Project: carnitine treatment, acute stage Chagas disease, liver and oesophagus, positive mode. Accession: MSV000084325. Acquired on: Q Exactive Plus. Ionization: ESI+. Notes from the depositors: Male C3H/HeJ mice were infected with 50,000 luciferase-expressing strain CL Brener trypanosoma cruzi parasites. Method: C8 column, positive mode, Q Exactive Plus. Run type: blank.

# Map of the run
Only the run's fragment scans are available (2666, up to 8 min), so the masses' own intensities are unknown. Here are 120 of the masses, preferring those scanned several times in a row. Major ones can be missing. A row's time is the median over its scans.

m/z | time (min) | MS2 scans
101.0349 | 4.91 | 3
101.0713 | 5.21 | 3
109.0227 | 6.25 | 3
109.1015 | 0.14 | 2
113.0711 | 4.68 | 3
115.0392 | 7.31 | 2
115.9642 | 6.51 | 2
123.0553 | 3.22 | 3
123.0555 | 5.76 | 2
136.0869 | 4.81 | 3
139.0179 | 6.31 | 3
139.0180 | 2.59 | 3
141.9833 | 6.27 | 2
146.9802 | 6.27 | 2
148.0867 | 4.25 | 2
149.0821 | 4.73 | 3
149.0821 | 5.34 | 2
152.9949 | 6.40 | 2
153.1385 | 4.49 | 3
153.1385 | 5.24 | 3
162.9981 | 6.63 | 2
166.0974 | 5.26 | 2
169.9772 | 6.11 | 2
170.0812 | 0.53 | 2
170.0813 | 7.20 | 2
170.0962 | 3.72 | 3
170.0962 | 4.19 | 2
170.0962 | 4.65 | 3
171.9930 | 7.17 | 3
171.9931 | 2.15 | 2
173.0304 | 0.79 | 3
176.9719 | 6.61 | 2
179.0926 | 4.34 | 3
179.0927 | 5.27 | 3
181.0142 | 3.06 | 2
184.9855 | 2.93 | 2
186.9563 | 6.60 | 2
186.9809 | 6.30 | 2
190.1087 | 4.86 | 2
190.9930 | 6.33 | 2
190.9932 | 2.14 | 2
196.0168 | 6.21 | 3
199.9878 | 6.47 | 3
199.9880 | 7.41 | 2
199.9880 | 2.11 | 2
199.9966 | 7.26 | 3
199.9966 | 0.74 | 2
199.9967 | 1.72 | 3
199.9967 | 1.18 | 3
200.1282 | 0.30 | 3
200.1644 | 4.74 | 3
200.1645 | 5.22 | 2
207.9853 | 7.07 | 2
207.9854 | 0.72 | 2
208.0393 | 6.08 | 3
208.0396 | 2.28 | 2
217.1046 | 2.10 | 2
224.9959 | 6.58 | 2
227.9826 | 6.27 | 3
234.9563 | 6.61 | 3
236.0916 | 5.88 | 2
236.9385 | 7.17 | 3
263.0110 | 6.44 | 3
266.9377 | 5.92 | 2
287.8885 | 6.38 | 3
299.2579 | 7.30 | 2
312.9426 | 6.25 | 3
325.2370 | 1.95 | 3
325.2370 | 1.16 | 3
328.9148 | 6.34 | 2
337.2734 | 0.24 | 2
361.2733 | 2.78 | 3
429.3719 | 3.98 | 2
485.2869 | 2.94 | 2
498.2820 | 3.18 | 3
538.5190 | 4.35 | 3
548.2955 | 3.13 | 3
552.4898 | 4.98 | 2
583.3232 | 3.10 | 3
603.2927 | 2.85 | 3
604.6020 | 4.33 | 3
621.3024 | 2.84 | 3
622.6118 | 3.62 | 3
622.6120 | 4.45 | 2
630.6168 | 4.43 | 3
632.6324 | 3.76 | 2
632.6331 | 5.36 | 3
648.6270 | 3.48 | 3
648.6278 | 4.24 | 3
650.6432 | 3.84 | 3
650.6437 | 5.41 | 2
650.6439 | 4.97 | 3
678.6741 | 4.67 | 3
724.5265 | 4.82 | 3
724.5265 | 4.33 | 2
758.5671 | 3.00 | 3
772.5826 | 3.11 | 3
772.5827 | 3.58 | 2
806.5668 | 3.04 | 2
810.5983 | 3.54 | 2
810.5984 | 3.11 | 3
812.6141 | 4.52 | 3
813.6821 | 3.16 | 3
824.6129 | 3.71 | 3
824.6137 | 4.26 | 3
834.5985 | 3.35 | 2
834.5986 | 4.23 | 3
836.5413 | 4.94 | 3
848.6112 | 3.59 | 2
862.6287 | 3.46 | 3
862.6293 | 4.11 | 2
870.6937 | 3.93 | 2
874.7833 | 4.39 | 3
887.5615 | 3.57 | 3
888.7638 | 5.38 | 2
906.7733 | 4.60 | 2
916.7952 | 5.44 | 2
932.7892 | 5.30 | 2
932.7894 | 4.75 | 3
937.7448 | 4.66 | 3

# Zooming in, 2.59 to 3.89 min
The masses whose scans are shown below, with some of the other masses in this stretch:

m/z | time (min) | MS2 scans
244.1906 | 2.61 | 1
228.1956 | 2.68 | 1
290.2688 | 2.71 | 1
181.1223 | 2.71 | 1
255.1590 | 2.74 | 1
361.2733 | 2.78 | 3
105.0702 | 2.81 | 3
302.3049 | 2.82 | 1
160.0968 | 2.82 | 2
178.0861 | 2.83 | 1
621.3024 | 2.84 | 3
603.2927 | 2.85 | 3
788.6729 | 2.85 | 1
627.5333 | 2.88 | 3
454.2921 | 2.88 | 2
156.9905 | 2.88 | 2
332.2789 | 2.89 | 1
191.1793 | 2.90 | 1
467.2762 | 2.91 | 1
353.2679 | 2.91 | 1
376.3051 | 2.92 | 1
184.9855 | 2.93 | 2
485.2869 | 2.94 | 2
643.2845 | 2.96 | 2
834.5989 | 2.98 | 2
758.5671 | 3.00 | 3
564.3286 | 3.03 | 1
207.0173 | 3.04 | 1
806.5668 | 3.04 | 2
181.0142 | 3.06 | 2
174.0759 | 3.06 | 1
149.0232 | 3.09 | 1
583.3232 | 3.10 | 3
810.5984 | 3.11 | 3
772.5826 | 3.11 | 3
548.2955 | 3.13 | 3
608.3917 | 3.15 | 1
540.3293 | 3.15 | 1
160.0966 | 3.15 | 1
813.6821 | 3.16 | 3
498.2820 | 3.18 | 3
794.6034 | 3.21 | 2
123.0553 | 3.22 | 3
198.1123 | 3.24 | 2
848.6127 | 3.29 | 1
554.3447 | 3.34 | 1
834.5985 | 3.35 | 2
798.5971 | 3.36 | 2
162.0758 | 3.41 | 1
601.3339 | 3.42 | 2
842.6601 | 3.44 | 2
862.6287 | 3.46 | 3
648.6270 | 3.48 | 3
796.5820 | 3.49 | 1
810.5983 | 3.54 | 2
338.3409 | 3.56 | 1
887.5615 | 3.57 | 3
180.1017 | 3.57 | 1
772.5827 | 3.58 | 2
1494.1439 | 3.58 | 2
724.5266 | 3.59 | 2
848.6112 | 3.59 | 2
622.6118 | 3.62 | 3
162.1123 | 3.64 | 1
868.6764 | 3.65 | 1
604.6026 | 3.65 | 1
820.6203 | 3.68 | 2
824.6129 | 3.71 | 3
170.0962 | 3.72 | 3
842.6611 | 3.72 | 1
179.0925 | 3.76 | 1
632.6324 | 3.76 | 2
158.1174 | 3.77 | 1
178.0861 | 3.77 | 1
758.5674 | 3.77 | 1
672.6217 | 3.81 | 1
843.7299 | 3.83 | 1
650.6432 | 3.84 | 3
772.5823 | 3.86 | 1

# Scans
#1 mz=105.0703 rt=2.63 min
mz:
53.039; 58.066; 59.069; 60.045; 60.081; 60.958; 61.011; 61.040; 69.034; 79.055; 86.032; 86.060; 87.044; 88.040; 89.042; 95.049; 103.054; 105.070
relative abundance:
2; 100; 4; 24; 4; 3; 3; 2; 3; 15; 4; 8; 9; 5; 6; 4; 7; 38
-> Tentative composition C8H9+. A better scan would help confirm this. Some main peaks are unassigned, so the spectrum may be mixed.

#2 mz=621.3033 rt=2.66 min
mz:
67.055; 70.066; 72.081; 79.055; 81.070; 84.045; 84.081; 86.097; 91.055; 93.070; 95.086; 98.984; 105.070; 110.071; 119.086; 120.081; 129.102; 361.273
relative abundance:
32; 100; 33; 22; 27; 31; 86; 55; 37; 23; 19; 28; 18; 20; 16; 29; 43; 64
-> By mass alone: 129.102 C6H13N2O+, 120.081 C8H10N+, 119.086 C9H11+, 110.071 C5H8N3+, 105.070 C8H9+, 95.086 C7H11+, 93.070 C7H9+, 91.055 C7H7+, 86.097 C5H12N+, 84.081 C5H10N+, 84.045 C4H6NO+, 81.070 C6H9+, 79.055 C6H7+, 72.081 C4H10N+, 70.066 C4H8N+, 67.055 C5H7+. Formula: undetermined. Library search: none.

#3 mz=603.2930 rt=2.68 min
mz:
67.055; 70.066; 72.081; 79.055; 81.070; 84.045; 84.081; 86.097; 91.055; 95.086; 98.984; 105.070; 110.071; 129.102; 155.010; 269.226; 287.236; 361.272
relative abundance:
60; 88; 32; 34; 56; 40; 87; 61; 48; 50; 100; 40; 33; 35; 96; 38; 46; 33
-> By mass alone: 110.071 C5H8N3+, 105.070 C8H9+, 95.086 C7H11+, 91.055 C7H7+, 86.097 C5H12N+, 84.081 C5H10N+, 84.045 C4H6NO+, 81.070 C6H9+, 79.055 C6H7+, 72.081 C4H10N+, 70.066 C4H8N+, 67.055 C5H7+. Formula: undetermined. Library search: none.

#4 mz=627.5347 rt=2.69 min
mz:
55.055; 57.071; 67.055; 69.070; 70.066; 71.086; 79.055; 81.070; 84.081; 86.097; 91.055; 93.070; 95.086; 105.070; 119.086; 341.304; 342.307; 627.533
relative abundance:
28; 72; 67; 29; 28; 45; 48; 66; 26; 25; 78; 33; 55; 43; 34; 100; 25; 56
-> By mass alone: 119.086 C9H11+, 105.070 C8H9+, 95.086 C7H11+, 93.070 C7H9+, 91.055 C7H7+, 86.097 C5H12N+, 84.081 C5H10N+, 81.070 C6H9+, 79.055 C6H7+, 71.086 C5H11+, 70.066 C4H8N+, 69.070 C5H9+, 67.055 C5H7+, 57.071 C4H9+, 55.055 C4H7+. Formula: undetermined. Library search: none.

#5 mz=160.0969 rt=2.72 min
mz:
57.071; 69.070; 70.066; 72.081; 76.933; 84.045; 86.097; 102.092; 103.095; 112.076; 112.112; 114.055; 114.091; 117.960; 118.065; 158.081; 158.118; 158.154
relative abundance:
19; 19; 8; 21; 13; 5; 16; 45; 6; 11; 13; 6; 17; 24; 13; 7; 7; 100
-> Likely formula C7H13NO3 ([M+H]+, ion C7H14NO3+).

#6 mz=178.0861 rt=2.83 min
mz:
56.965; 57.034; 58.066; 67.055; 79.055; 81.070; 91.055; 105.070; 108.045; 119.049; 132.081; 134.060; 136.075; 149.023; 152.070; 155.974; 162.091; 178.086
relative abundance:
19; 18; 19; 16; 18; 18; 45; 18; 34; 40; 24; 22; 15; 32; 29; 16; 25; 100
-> Ion formula C10H12NO2+; adduct and structure open. Confidence 1.00.
Chance of each structure for C10H13NO3 [M+H-H2O]+: N-Acetyldopamine, CC(=O)NCCc1ccc(O)c(O)c1 0.17; none of these 0.83
Assigned peaks: m/z 57.034 C3H5O+; m/z 58.066 C3H8N+; m/z 67.055 C5H7+; m/z 79.055 C6H7+ loss of C4H5NO2; m/z 81.070 C6H9+ loss of C4H3NO2; m/z 91.055 C7H7+ loss of C3H5NO2; m/z 105.070 C8H9+ loss of C2H3NO2; m/z 108.045 C6H6NO+ loss of C4H6O; m/z 119.049 C8H7O+ loss of C2H5NO; m/z 132.081 C9H10N+ loss of CH2O2; m/z 134.060 C8H8NO+ loss of C2H4O; m/z 136.075 C8H10NO+ loss of C2H2O; m/z 152.070 C8H10NO2+ loss of C2H2; m/z 178.086 C10H12NO2+ precursor

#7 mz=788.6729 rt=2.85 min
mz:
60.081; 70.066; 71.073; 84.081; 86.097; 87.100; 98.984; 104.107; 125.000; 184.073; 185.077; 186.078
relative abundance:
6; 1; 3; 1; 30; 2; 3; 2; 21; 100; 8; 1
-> By mass alone: 86.097 C5H12N+, 60.081 C3H10N+. Formula: undetermined. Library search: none.

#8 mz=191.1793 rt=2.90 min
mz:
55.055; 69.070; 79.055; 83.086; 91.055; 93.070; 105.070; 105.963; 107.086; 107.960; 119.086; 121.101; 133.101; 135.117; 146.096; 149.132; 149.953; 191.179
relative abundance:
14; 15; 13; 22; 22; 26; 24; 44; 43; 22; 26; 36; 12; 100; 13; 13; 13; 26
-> Ion formula C14H23+; adduct and structure open. May be an in-source fragment. Confidence 1.00.
Assigned peaks: m/z 55.055 C4H7+; m/z 69.070 C5H9+; m/z 79.055 C6H7+; m/z 83.086 C6H11+; m/z 91.055 C7H7+; m/z 93.070 C7H9+ loss of C7H14; m/z 105.070 C8H9+ loss of C6H14; m/z 107.086 C8H11+ loss of C6H12; m/z 119.086 C9H11+ loss of C5H12; m/z 121.101 C9H13+ loss of C5H10; m/z 133.101 C10H13+ loss of C4H10; m/z 135.117 C10H15+ loss of C4H8; m/z 149.132 C11H17+ loss of C3H6; m/z 191.179 C14H23+ precursor

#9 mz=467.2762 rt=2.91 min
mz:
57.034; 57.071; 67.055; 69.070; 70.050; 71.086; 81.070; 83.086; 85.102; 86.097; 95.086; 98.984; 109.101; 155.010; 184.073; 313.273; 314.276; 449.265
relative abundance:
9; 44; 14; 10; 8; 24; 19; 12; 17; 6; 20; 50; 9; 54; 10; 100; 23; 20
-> Tentative composition C22H44O8P+. Confidence 0.68. Class: Glycerophospholipids.
Assigned peaks: m/z 57.034 C3H5O+; m/z 57.071 C4H9+; m/z 67.055 C5H7+; m/z 69.070 C5H9+; m/z 71.086 C5H11+; m/z 81.070 C6H9+; m/z 83.086 C6H11+; m/z 85.102 C6H13+; m/z 95.086 C7H11+; m/z 98.984 H4O4P+; m/z 109.101 C8H13+; m/z 155.010 C3H8O5P+

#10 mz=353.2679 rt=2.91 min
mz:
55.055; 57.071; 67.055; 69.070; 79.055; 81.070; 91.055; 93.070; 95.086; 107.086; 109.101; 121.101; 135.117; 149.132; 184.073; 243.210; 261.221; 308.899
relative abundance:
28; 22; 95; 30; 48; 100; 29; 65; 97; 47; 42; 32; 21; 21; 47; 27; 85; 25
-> By mass alone: 149.132 C11H17+, 135.117 C10H15+, 121.101 C9H13+, 109.101 C8H13+, 107.086 C8H11+, 95.086 C7H11+, 93.070 C7H9+, 91.055 C7H7+, 81.070 C6H9+, 79.055 C6H7+, 69.070 C5H9+, 67.055 C5H7+, 57.071 C4H9+, 55.055 C4H7+. Formula: undetermined. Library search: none.

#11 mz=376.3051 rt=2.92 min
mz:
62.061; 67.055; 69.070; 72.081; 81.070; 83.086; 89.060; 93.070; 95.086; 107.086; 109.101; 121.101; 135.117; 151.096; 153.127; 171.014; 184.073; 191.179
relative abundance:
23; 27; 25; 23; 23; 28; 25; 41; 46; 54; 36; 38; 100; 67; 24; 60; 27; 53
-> Ion formula C20H42NO5+; adduct and structure open. Confidence 0.93.
Assigned peaks: m/z 67.055 C5H7+; m/z 69.070 C5H9+; m/z 81.070 C6H9+; m/z 83.086 C6H11+; m/z 93.070 C7H9+; m/z 95.086 C7H11+; m/z 107.086 C8H11+; m/z 109.101 C8H13+; m/z 121.101 C9H13+; m/z 135.117 C10H15+; m/z 151.096 C6H15O4+; m/z 153.127 C10H17O+; m/z 191.179 C14H23+

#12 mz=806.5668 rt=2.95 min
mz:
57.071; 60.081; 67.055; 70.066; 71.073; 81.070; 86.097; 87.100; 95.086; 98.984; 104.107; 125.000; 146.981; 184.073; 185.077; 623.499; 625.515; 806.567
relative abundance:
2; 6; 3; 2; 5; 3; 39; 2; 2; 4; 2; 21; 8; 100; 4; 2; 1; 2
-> Likely the lipid PC 38:6 (C46H80NO8P, [M+H]+). Confidence 0.81.
Assigned peaks: m/z 60.081 C3H10N+; m/z 86.097 C5H12N+; m/z 125.000 C2H6O4P+; m/z 184.073 C5H15NO4P+; m/z 806.567 C46H81NO8P+ precursor

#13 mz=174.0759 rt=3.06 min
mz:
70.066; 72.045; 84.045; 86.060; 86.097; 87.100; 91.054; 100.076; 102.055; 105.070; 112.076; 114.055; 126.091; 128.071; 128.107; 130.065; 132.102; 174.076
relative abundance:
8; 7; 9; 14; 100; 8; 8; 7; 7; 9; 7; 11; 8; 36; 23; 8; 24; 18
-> Ion formula C7H12NO4+; adduct and structure open. Confidence 0.99.
Assigned peaks: m/z 70.066 C4H8N+; m/z 72.045 C3H6NO+; m/z 84.045 C4H6NO+ loss of C3H6O3; m/z 86.060 C4H8NO+ loss of C3H4O3; m/z 86.097 C5H12N+ loss of C2O4; m/z 100.076 C5H10NO+ loss of C2H2O3; m/z 102.055 C4H8NO2+ loss of C3H4O2; m/z 112.076 C6H10NO+ loss of CH2O3; m/z 114.055 C5H8NO2+ loss of C2H4O2; m/z 128.071 C6H10NO2+ loss of CH2O2; m/z 174.076 C7H12NO4+ precursor

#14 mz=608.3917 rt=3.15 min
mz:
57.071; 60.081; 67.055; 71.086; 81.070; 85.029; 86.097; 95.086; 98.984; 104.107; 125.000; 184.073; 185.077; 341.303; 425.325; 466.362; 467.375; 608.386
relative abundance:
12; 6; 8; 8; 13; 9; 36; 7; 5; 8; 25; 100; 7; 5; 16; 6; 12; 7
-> Ion formula C30H59NO9P+; adduct and structure open. Confidence 0.92. Class: Glycerophospholipids.
Assigned peaks: m/z 57.071 C4H9+; m/z 60.081 C3H10N+; m/z 67.055 C5H7+; m/z 71.086 C5H11+; m/z 81.070 C6H9+; m/z 85.029 C4H5O2+; m/z 86.097 C5H12N+; m/z 95.086 C7H11+; m/z 98.984 H4O4P+; m/z 104.107 C5H14NO+; m/z 125.000 C2H6O4P+; m/z 184.073 C5H15NO4P+; m/z 467.375 C28H51O5+; m/z 608.386 C30H59NO9P+ precursor

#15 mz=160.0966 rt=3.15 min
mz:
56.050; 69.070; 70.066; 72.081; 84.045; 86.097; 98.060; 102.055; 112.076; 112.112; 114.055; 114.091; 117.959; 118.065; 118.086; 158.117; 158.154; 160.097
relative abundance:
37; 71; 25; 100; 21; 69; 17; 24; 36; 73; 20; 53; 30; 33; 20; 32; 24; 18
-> Likely formula C7H13NO3 ([M+H]+, ion C7H14NO3+). Confidence 0.93.
Assigned peaks: m/z 56.050 C3H6N+; m/z 69.070 C5H9+ loss of C2H5NO3; m/z 70.066 C4H8N+ loss of C3H6O3; m/z 72.081 C4H10N+ loss of C3H4O3; m/z 84.045 C4H6NO+ loss of C3H8O2; m/z 86.097 C5H12N+ loss of C2H2O3; m/z 98.060 C5H8NO+ loss of C2H6O2; m/z 102.055 C4H8NO2+ loss of C3H6O; m/z 112.076 C6H10NO+ loss of CH4O2; m/z 114.055 C5H8NO2+ loss of C2H6O; m/z 114.091 C6H12NO+ loss of CH2O2; m/z 118.086 C5H12NO2+ loss of C2H2O; m/z 160.097 C7H14NO3+ precursor

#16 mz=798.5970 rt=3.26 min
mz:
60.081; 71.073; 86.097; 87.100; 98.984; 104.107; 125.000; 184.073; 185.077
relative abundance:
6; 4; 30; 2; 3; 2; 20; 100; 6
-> Ion formula C45H85NO8P+; adduct and structure open. Confidence 0.99. Class: Glycerophospholipids.
Assigned peaks: m/z 60.081 C3H10N+; m/z 86.097 C5H12N+; m/z 125.000 C2H6O4P+; m/z 184.073 C5H15NO4P+

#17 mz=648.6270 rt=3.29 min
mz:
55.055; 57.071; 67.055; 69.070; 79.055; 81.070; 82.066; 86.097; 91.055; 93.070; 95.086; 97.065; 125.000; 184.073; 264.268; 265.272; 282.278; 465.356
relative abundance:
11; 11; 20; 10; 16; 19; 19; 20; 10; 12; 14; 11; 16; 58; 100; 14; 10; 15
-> The fragments point to ceramide: Cer 18:1;O2/24:1, C42H81NO3, [M+H]+.
Assigned peaks: m/z 55.055 C4H7+; m/z 57.071 C4H9+; m/z 67.055 C5H7+; m/z 69.070 C5H9+; m/z 79.055 C6H7+; m/z 81.070 C6H9+; m/z 82.066 C5H8N+; m/z 91.055 C7H7+; m/z 93.070 C7H9+; m/z 95.086 C7H11+; m/z 97.065 C6H9O+

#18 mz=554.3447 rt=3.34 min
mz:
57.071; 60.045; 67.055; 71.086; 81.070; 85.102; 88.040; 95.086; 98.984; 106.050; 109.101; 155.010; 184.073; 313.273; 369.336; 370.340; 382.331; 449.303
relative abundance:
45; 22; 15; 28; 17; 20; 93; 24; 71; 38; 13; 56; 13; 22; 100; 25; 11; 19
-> [M+H]+ of LPS 20:0, C26H52NO9P. Confidence 0.94.
Assigned peaks: m/z 57.071 C4H9+; m/z 60.045 C2H6NO+; m/z 67.055 C5H7+; m/z 71.086 C5H11+; m/z 81.070 C6H9+; m/z 85.102 C6H13+; m/z 88.040 C3H6NO2+; m/z 95.086 C7H11+; m/z 98.984 H4O4P+; m/z 106.050 C3H8NO3+; m/z 109.101 C8H13+; m/z 155.010 C3H8O5P+; m/z 184.073 C5H15NO4P+; m/z 369.336 C23H45O3+; m/z 382.331 C23H44NO3+; m/z 449.303 C23H46O6P+

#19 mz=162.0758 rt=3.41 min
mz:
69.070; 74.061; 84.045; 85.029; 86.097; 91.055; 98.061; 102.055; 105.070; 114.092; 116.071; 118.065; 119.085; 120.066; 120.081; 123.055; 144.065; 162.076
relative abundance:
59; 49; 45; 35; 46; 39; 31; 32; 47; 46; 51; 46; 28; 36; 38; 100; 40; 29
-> Ion formula C6H12NO4+; adduct and structure open. Confidence 1.00.
Chance of each structure for C6H11NO4 [M+H]+: 2-Amino-3-methylpentanedioic acid, CC(CC(=O)O)C(N)C(=O)O 0.07; N-acetyl-threonine, CC(=O)NC(C(=O)O)C(C)O 0.05; none of these 0.88
Assigned peaks: m/z 69.070 C5H9+ loss of CH3NO4; m/z 74.061 C3H8NO+ loss of C3H4O3; m/z 84.045 C4H6NO+ loss of C2H6O3; m/z 85.029 C4H5O2+ loss of C2H7NO2; m/z 98.061 C5H8NO+ loss of CH2O2 + H2O; m/z 102.055 C4H8NO2+ loss of C2H4O2; m/z 116.071 C5H10NO2+ loss of CH2O2; m/z 120.066 C4H10NO3+ loss of C2H2O; m/z 144.065 C6H10NO3+ loss of H2O; m/z 162.076 C6H12NO4+ precursor

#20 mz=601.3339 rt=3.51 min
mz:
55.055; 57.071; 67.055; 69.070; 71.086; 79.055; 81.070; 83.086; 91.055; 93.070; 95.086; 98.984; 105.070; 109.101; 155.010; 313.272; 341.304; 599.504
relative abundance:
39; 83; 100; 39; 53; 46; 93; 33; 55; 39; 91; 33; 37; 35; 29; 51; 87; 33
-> [M+H]+ of LPI 18:0, C27H53O12P. Confidence 0.92.
Assigned peaks: m/z 55.055 C4H7+; m/z 57.071 C4H9+; m/z 67.055 C5H7+; m/z 69.070 C5H9+; m/z 71.086 C5H11+; m/z 79.055 C6H7+; m/z 81.070 C6H9+; m/z 83.086 C6H11+; m/z 91.055 C7H7+; m/z 93.070 C7H9+; m/z 95.086 C7H11+; m/z 98.984 H4O4P+; m/z 105.070 C8H9+; m/z 109.101 C8H13+; m/z 155.010 C3H8O5P+

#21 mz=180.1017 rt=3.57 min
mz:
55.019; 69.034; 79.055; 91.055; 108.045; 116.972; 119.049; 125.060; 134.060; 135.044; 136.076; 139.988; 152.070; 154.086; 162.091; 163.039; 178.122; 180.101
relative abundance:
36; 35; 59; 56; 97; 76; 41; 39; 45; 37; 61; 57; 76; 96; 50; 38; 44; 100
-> Ion formula C10H14NO2+; adduct and structure open. Confidence 0.98.
Chance of each structure for C10H13NO2 [M+H]+: CC(O)=C1CC(=O)C2=C1CCCN2 0.16; none of these 0.84
Assigned peaks: m/z 55.019 C3H3O+; m/z 69.034 C4H5O+; m/z 79.055 C6H7+; m/z 91.055 C7H7+ loss of C3H7NO2; m/z 108.045 C6H6NO+ loss of C4H8O; m/z 119.049 C8H7O+ loss of C2H7NO; m/z 125.060 C7H9O2+ loss of C3H5N; m/z 134.060 C8H8NO+ loss of C2H6O; m/z 135.044 C8H7O2+ loss of C2H7N; m/z 136.076 C8H10NO+ loss of C2H4O; m/z 152.070 C8H10NO2+ loss of C2H4; m/z 154.086 C8H12NO2+ loss of C2H2; m/z 162.091 C10H12NO+ loss of H2O; m/z 180.101 C10H14NO2+ precursor

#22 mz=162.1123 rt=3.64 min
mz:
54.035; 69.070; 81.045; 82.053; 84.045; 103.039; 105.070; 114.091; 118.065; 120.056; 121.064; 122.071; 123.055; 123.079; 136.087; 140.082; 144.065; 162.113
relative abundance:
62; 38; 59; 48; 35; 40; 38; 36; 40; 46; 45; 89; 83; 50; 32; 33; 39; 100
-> Tentative composition C7H16NO3+.

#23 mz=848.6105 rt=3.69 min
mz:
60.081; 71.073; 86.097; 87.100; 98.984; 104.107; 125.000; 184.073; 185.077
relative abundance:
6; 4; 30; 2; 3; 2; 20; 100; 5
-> Likely formula C49H86NO8P ([M+H]+, ion C49H87NO8P+). Confidence 0.99.
Assigned peaks: m/z 60.081 C3H10N+; m/z 86.097 C5H12N+; m/z 125.000 C2H6O4P+; m/z 184.073 C5H15NO4P+

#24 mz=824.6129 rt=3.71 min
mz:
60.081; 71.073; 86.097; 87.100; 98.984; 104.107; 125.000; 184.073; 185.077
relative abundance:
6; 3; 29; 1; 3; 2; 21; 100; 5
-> Ion formula C47H87NO8P+; adduct and structure open. Confidence 0.99. Class: Glycerophospholipids.
Assigned peaks: m/z 60.081 C3H10N+; m/z 86.097 C5H12N+; m/z 125.000 C2H6O4P+; m/z 184.073 C5H15NO4P+

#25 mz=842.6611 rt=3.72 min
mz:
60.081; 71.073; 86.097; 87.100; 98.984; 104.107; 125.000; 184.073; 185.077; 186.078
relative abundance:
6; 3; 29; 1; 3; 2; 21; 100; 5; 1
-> PC 40:2, C48H92NO8P, [M+H]+; phosphatidylcholine by its class-specific fragments.
Assigned peaks: m/z 60.081 C3H10N+; m/z 86.097 C5H12N+; m/z 125.000 C2H6O4P+; m/z 184.073 C5H15NO4P+

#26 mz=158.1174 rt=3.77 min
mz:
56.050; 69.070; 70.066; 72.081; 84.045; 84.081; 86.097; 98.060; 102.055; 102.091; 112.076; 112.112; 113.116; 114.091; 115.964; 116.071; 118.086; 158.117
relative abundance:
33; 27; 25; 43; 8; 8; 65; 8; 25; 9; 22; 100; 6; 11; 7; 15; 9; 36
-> Likely formula C8H15NO2 ([M+H]+, ion C8H16NO2+). Confidence 0.85.
Chance of each structure for C8H15NO2 [M+H]+: 2-(ethenylamino)-4-methylpentanoic acid, C=CNC(CC(C)C)C(=O)O 0.13; 2-methyl-4-(2-methylpropyl)-1,3-oxazolidin-5-one, CC(C)CC1NC(C)OC1=O 0.04; none of these 0.83
Assigned peaks: m/z 56.050 C3H6N+; m/z 69.070 C5H9+ loss of C3H7NO2; m/z 70.066 C4H8N+ loss of C4H8O2; m/z 72.081 C4H10N+ loss of C4H6O2; m/z 84.045 C4H6NO+ loss of C4H10O; m/z 84.081 C5H10N+ loss of C3H6O2; m/z 86.097 C5H12N+ loss of C3H4O2; m/z 98.060 C5H8NO+ loss of C3H8O; m/z 102.055 C4H8NO2+ loss of C4H8; m/z 102.091 C5H12NO+ loss of C3H4O; m/z 112.076 C6H10NO+ loss of C2H6O; m/z 112.112 C7H14N+ loss of CH2O2; m/z 114.091 C6H12NO+ loss of C2H4O; m/z 116.071 C5H10NO2+ loss of C3H6; m/z 118.086 C5H12NO2+ loss of C3H4; m/z 158.117 C8H16NO2+ precursor

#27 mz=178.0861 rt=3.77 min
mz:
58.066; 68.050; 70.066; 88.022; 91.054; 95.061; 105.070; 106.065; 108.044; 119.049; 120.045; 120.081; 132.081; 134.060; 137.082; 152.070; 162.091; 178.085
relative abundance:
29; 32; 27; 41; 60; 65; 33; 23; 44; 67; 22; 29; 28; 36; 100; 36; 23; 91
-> Ion formula C10H12NO2+; adduct and structure open. Confidence 1.00.
Chance of each structure for C10H13NO3 [M+H-H2O]+: N-Acetyldopamine, CC(=O)NCCc1ccc(O)c(O)c1 0.14; none of these 0.86
Assigned peaks: m/z 58.066 C3H8N+; m/z 68.050 C4H6N+; m/z 70.066 C4H8N+; m/z 91.054 C7H7+ loss of C3H5NO2; m/z 105.070 C8H9+ loss of C2H3NO2; m/z 106.065 C7H8N+ loss of C3H4O2; m/z 108.044 C6H6NO+ loss of C4H6O; m/z 119.049 C8H7O+ loss of C2H5NO; m/z 120.045 C7H6NO+ loss of C3H6O; m/z 120.081 C8H10N+ loss of C2H2O2; m/z 132.081 C9H10N+ loss of CH2O2; m/z 134.060 C8H8NO+ loss of C2H4O; m/z 152.070 C8H10NO2+ loss of C2H2; m/z 178.085 C10H12NO2+ precursor

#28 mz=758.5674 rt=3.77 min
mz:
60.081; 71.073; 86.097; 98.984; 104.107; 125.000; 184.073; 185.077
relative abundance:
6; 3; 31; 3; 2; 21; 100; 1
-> phosphatidylcholine; PC 34:2; C42H80NO8P; [M+H]+. Sum composition; the individual chains are not resolved.
Assigned peaks: m/z 60.081 C3H10N+; m/z 86.097 C5H12N+; m/z 125.000 C2H6O4P+; m/z 184.073 C5H15NO4P+

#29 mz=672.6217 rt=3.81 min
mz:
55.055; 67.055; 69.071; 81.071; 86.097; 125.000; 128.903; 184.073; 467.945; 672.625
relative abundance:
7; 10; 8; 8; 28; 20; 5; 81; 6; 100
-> By mass alone: 86.097 C5H12N+, 81.071 C6H9+, 69.071 C5H9+, 67.055 C5H7+, 55.055 C4H7+. Formula: undetermined. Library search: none.

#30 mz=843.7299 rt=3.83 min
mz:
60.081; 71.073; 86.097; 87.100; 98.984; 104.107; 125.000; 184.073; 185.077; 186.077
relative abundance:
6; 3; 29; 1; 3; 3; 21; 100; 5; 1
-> SM 44:1;O2, C49H99N2O6P, [M+H]+; sphingomyelin by its class-specific fragments.
Assigned peaks: m/z 60.081 C3H10N+; m/z 86.097 C5H12N+; m/z 125.000 C2H6O4P+; m/z 184.073 C5H15NO4P+

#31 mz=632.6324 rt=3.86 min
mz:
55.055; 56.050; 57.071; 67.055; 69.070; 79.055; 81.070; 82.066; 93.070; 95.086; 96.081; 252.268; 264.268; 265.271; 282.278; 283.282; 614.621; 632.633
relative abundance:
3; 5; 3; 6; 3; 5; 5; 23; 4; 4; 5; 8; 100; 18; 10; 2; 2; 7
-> ceramide; Cer 18:1;O2/24:0; C42H83NO3; [M+H-H2O]+.
Assigned peaks: m/z 56.050 C3H6N+; m/z 67.055 C5H7+; m/z 79.055 C6H7+; m/z 81.070 C6H9+; m/z 82.066 C5H8N+; m/z 96.081 C6H10N+; m/z 632.633 C42H82NO2+ precursor

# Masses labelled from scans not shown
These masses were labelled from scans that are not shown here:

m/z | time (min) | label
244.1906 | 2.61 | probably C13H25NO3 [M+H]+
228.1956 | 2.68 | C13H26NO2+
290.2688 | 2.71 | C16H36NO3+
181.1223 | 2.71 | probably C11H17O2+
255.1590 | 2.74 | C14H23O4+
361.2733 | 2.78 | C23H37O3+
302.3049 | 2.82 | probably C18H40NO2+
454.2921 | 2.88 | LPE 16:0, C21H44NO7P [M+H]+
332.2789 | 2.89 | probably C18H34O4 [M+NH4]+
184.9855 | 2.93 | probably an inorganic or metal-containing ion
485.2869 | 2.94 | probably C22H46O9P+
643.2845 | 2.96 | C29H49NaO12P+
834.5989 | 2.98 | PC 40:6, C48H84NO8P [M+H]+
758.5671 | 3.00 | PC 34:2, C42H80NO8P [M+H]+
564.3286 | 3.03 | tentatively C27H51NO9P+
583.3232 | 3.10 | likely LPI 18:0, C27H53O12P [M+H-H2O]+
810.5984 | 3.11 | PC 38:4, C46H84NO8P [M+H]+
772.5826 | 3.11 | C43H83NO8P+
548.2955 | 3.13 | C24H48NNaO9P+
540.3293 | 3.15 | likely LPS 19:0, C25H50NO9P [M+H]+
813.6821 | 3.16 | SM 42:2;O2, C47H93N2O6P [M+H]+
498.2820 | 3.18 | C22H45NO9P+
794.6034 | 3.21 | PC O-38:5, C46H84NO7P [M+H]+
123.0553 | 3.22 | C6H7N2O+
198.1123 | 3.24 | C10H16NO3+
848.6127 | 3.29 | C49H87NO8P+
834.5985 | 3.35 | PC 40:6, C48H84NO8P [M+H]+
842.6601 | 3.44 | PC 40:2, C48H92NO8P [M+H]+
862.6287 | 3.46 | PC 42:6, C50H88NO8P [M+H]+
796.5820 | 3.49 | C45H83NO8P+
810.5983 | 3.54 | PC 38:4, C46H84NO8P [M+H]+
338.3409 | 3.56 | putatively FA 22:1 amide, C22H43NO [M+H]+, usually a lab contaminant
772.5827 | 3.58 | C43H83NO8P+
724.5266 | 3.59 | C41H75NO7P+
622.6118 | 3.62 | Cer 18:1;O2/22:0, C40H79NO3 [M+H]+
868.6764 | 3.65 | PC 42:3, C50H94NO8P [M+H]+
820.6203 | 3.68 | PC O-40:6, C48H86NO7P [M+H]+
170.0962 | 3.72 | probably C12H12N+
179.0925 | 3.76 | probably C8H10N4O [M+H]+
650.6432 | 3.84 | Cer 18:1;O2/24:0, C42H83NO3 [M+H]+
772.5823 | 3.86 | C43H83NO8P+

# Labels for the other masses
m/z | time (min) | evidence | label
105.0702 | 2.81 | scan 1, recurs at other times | tentatively C8H9+ (the spectrum may be mixed) (perhaps background, or a peak's tail)
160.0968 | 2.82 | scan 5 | probably C7H13NO3 [M+H]+
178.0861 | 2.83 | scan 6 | C10H12NO2+
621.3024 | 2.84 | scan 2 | unassigned
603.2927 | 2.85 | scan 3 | unassigned
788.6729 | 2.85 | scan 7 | unassigned
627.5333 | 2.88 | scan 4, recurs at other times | unassigned (perhaps background, or a peak's tail)
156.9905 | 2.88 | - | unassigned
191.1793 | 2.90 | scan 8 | C14H23+
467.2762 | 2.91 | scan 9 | tentatively C22H44O8P+
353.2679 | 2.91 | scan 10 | unassigned
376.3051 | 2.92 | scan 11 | C20H42NO5+
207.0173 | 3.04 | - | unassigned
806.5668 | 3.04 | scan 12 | likely PC 38:6, C46H80NO8P [M+H]+
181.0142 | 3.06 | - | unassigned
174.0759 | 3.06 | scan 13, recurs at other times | C7H12NO4+ (perhaps background, or a peak's tail)
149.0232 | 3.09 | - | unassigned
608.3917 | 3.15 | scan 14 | C30H59NO9P+
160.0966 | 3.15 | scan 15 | probably C7H13NO3 [M+H]+
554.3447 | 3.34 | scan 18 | LPS 20:0, C26H52NO9P [M+H]+
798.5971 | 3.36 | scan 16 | C45H85NO8P+
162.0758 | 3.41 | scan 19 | C6H12NO4+
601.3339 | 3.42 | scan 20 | LPI 18:0, C27H53O12P [M+H]+
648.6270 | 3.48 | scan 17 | Cer 18:1;O2/24:1, C42H81NO3 [M+H]+
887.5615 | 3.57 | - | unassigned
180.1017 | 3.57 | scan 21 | C10H14NO2+
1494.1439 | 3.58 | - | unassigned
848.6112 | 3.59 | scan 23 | probably C49H86NO8P [M+H]+
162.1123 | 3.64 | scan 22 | tentatively C7H16NO3+
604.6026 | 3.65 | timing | probably [M+H-H2O]+ of the molecule that gives 622.6118 (Cer 18:1;O2/22:0)
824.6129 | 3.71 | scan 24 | C47H87NO8P+
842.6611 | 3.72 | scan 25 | PC 40:2, C48H92NO8P [M+H]+
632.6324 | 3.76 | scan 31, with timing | probably [M+H-H2O]+ of the molecule that gives 650.6432 (Cer 18:1;O2/24:0)
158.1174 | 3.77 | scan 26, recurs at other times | probably C8H15NO2 [M+H]+ (perhaps background, or a peak's tail)
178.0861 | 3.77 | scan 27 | C10H12NO2+
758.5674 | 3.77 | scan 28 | PC 34:2, C42H80NO8P [M+H]+
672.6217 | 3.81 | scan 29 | unassigned
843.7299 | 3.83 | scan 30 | SM 44:1;O2, C49H99N2O6P [M+H]+

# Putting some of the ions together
- At 3.62 min, 2 masses probably come from one molecule, Cer 18:1;O2/22:0 (C40H79NO3): 622.6118 [M+H]+ and 604.6026 [M+H-H2O]+.
- At 3.84 min, 2 masses probably come from one molecule, Cer 18:1;O2/24:0 (C42H83NO3): 650.6432 [M+H]+ and 632.6324 [M+H-H2O]+.